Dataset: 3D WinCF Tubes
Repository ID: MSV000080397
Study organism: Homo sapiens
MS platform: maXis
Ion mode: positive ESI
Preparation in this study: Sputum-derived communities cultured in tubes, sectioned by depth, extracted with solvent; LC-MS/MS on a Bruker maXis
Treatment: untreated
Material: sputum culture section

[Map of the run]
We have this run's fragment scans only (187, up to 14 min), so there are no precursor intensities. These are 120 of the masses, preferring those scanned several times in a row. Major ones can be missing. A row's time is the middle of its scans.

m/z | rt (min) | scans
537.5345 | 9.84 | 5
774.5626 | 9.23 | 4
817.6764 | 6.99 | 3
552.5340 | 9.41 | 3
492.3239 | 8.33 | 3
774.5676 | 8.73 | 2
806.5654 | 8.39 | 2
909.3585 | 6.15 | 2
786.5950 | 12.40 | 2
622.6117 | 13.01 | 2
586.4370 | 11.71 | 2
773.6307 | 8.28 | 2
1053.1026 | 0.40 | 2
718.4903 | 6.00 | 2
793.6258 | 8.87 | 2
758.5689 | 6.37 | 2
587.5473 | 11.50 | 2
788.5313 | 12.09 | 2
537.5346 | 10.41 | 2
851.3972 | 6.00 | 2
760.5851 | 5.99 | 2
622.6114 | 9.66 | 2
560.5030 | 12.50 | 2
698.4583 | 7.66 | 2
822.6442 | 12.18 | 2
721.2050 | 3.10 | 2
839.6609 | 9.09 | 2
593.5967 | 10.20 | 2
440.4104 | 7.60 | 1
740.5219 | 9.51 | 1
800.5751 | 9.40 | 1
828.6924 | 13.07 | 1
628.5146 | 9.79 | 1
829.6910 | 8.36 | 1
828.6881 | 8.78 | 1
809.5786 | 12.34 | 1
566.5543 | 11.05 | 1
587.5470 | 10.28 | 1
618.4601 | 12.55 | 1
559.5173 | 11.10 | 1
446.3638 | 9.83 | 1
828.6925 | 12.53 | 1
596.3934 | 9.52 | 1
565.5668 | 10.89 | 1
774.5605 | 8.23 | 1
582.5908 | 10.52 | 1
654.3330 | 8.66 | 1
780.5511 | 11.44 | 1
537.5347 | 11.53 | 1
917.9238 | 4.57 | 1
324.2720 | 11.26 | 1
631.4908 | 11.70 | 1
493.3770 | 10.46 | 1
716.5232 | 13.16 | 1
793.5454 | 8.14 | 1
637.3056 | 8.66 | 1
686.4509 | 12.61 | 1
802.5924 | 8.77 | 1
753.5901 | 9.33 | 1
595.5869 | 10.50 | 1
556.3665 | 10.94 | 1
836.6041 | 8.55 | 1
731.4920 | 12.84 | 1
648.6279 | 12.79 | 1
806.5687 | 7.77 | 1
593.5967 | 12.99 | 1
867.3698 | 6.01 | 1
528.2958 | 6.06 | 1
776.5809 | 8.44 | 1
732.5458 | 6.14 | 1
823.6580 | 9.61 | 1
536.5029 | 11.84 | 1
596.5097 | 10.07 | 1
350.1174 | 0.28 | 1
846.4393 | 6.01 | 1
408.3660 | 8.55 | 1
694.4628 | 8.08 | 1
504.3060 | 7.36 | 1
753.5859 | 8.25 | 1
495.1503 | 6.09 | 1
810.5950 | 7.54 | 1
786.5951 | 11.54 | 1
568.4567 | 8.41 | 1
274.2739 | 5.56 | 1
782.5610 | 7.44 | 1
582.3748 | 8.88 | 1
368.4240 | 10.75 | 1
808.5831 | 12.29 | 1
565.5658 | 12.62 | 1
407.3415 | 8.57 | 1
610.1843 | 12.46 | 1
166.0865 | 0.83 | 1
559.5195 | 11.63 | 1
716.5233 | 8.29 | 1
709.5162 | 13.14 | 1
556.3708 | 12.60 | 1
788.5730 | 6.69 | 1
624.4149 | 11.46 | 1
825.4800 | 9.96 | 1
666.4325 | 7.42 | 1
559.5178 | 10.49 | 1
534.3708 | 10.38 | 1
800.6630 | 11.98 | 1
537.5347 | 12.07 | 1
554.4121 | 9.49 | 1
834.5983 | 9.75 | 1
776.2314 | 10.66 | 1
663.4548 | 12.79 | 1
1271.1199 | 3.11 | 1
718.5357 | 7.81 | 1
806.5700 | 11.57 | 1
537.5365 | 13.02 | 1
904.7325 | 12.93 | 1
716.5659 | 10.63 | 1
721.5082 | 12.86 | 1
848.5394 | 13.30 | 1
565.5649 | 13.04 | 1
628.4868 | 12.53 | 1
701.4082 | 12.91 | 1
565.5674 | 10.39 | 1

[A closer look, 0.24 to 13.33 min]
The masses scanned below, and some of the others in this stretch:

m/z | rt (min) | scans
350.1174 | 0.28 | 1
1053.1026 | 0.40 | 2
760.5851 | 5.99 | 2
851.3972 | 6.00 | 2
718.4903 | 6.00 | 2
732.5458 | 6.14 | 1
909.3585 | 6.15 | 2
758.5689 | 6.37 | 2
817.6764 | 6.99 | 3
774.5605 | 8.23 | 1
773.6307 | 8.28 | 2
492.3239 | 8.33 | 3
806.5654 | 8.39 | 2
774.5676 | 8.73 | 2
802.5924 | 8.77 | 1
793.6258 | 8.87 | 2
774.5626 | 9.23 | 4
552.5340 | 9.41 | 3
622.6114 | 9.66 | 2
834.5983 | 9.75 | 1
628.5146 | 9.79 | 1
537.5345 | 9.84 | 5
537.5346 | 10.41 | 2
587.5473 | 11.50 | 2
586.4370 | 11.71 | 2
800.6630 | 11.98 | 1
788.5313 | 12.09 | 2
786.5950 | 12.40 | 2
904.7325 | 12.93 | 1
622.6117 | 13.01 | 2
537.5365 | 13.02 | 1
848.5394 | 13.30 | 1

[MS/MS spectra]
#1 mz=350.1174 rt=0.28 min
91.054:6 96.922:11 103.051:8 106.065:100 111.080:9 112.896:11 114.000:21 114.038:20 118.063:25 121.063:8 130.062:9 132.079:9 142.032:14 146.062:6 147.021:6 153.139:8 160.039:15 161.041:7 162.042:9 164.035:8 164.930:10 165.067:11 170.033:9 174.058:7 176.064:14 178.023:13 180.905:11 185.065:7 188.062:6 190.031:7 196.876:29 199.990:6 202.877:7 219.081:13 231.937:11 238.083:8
[M+H]+ of C16H19N3O4S; probably Ampicillin, CC1(C)SC2C(NC(=O)C(N)c3ccccc3)C(=O)N2C1C(=O)O or a near isomer. Confidence 0.78.
Peaks:
- 190.031 C10H8NOS+
- 178.023 C7H4N3O3+
- 174.058 C7H12NO2S+
- 164.035 C8H6NO3+
- 160.039 C9H6NO2+
- 146.062 C6H12NOS+
- 142.032 C6H8NOS+
- 132.079 C9H10N+
- 114.038 C5H8NS+
- 114.000 C4H4NOS+
- 111.080 C7H11O+
- 106.065 C7H8N+
- 103.051 C3H7N2O2+
- 91.054 C7H7+

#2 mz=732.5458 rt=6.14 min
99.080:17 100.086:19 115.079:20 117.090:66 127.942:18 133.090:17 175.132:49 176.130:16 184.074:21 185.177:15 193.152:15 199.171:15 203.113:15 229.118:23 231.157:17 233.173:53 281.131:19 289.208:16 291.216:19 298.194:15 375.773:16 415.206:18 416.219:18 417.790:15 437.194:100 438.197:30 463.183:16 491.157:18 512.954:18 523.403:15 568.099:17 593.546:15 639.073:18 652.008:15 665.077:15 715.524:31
Best ion formula, uncertain: C36H78NO13+. Much of the strong signal is not assigned to this ion.

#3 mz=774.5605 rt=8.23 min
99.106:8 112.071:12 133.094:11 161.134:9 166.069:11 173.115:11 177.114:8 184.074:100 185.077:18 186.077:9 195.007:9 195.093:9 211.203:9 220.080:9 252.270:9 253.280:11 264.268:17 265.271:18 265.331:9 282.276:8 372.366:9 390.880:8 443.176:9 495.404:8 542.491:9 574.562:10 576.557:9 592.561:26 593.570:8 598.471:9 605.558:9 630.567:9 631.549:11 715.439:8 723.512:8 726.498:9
Best ion formula, uncertain: C42H81NO9P+. This scan alone may not settle the call. Confidence 0.70.
Peaks:
- 726.498 C40H73NO8P+
- 605.558 C36H78O4P+
- 542.491 C36H64NO2+
- 495.404 C30H55O5+
- 282.276 C18H36NO+
- 264.268 C18H34N+
- 220.080 C8H14NO6+
- 211.203 C14H27O+
- 173.115 C9H17O3+

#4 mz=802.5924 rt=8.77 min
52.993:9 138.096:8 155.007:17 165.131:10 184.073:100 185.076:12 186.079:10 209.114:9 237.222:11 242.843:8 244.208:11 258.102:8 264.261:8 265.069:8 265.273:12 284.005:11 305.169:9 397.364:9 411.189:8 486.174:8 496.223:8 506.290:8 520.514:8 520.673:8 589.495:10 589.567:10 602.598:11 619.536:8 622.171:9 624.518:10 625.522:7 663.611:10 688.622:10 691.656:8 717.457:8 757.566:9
A weak lead: PC 36:2;O, C44H84NO9P, [M+H]+. Confidence 0.57.
Peaks:
- 757.566 C43H82O8P+ loss of CH3NO
- 625.522 C41H69O4+
- 624.518 C37H70NO6+
- 506.290 C24H45NO8P+
- 397.364 C25H49O3+
- 237.222 C16H29O+

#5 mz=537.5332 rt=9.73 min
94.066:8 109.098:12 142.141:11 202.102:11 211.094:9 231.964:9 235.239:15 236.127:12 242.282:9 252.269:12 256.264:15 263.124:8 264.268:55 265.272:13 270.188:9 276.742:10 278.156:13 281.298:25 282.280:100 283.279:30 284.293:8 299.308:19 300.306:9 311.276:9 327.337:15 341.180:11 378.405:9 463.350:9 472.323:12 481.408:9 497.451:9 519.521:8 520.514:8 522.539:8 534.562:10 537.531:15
Best ion formula, uncertain: C34H69N2O2+. This spectrum alone may not be enough to confirm it. Confidence 0.77.
Structure candidates for C34H68N2O2 [M+H]+, most likely first:
- 0.48 N-[2-(hexadecanoylamino)ethyl]hexadecanamide, CCCCCCCCCCCCCCCC(=O)NCCNC(=O)CCCCCCCCCCCCCCC
- 0.52 not listed
Peaks:
- 537.531 precursor
- 519.521 C34H67N2O+ loss of H2O
- 378.405 C26H52N+
- 327.337 C20H43N2O+
- 284.293 C18H38NO+
- 282.280 C18H36NO+
- 264.268 C18H34N+
- 256.264 C16H34NO+
- 252.269 C17H34N+
- 242.282 C16H36N+
- 235.239 C17H31+
- 94.066 C6H8N+

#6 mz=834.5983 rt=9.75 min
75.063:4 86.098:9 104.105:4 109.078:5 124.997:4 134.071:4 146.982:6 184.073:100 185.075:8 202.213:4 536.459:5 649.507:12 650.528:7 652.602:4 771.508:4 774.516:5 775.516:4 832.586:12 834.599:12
Likely formula C48H84NO8P ([M+H]+, ion C48H85NO8P+). Confidence 0.98. Class: Glycerophospholipids.
Peaks:
- 834.599 precursor
- 652.602 C44H78NO2+
- 146.982 C4H4O4P+

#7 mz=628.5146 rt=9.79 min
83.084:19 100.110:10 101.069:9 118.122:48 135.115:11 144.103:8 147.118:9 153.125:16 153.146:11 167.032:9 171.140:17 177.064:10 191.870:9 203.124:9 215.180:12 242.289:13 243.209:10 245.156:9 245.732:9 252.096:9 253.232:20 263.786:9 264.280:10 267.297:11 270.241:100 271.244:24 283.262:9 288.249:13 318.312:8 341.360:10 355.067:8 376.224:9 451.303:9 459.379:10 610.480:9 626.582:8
Best ion formula, uncertain: C36H70NO7+. Confidence 0.84.
Peaks:
- 318.312 C22H40N+
- 283.262 C18H35O2+
- 270.241 C16H32NO2+
- 243.209 C18H27+
- 215.180 C16H23+
- 153.125 C10H17O+
- 135.115 C10H15+
- 118.122 C6H16NO+
- 83.084 C6H11+

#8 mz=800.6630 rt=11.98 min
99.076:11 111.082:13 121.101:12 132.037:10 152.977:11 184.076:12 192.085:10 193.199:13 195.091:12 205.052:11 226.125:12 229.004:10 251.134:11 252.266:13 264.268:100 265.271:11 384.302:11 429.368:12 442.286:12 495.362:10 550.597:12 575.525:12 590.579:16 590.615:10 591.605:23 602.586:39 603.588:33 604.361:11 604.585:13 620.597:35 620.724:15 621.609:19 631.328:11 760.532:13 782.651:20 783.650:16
Probably HexCer 40:1;O3, C46H89NO9, as [M+H]+. Confidence 0.76.
Peaks:
- 782.651 C46H88NO8+ loss of H2O
- 620.597 C40H78NO3+
- 603.588 C44H75+
- 602.586 C40H76NO2+
- 591.605 C40H79O2+
- 575.525 C34H71O6+
- 429.368 C29H49O2+
- 264.268 C18H34N+
- 252.266 C17H34N+
- 192.085 C7H14NO5+
- 121.101 C9H13+

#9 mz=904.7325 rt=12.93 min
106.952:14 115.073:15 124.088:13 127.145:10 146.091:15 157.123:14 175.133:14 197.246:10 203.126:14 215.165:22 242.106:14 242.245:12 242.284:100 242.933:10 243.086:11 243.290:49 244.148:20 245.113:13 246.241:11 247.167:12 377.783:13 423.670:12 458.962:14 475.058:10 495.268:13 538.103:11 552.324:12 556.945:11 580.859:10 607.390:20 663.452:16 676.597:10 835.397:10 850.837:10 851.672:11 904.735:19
Fragments with one fitting formula: 157.123 C9H17O2+, 146.091 C5H12N3O2+.

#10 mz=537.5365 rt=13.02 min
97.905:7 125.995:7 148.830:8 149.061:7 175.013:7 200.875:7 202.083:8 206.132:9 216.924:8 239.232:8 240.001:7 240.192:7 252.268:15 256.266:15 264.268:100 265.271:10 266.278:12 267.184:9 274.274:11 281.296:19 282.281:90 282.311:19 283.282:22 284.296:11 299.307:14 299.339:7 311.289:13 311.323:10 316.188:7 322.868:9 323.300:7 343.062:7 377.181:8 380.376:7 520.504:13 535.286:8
Best ion formula, uncertain: C34H69N2O2+. This scan alone may not settle the call. Confidence 0.71.
Structure candidates for C34H68N2O2 [M+H]+, most likely first:
- 0.24 N-[2-(hexadecanoylamino)ethyl]hexadecanamide, CCCCCCCCCCCCCCCC(=O)NCCNC(=O)CCCCCCCCCCCCCCC
- 0.03 2-hexyl-N-[2-(2-hexyldecanoylamino)ethyl]decanamide, CCCCCCCCC(CCCCCC)C(=O)NCCNC(=O)C(CCCCCC)CCCCCCCC
- 0.73 not listed
Peaks:
- 520.504 C34H66NO2+ loss of NH3
- 299.339 C19H43N2+
- 299.307 C18H39N2O+
- 284.296 C18H38NO+
- 281.296 C18H37N2+
- 274.274 C16H36NO2+
- 264.268 C18H34N+
- 252.268 C17H34N+

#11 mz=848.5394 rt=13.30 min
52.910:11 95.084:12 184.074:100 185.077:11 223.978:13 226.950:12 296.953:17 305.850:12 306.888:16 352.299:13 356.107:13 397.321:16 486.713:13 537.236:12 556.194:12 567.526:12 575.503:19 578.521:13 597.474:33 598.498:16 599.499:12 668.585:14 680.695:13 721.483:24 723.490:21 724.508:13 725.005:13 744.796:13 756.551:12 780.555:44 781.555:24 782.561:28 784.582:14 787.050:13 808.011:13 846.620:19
Best ion formula, uncertain: C45H80NNaO10P+. This ion alone may not settle the call. Confidence 0.60.
Peaks:
- 95.084 C7H11+

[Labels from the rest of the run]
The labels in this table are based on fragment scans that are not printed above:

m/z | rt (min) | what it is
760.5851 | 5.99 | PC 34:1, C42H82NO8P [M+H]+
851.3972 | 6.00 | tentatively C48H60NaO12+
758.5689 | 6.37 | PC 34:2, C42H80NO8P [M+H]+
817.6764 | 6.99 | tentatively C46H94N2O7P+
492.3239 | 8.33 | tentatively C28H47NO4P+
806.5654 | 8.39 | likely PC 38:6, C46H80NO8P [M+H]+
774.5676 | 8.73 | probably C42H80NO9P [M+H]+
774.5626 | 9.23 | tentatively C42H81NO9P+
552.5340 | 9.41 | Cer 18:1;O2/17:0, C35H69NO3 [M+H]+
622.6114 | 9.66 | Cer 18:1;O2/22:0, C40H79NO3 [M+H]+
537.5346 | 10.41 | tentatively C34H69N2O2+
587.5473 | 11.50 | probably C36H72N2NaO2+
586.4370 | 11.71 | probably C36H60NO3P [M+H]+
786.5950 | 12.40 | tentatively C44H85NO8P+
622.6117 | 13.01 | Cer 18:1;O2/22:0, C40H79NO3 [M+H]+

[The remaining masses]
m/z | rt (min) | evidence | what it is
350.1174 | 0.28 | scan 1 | likely Ampicillin or an isomer, C16H19N3O4S [M+H]+
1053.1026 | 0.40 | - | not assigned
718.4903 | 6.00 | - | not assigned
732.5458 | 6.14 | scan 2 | tentatively C36H78NO13+ (the spectrum may be mixed)
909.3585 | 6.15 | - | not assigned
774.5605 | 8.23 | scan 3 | tentatively C42H81NO9P+
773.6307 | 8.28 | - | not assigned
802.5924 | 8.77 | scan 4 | tentatively PC 36:2;O, C44H84NO9P [M+H]+
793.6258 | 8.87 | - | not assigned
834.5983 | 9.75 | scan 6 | probably C48H84NO8P [M+H]+
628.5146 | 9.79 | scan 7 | tentatively C36H70NO7+
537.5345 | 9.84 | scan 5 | tentatively C34H69N2O2+
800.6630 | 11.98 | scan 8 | likely HexCer 40:1;O3, C46H89NO9 [M+H]+
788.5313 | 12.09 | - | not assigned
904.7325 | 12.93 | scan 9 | not assigned
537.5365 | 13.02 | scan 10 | tentatively C34H69N2O2+
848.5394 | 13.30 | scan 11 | tentatively C45H80NNaO10P+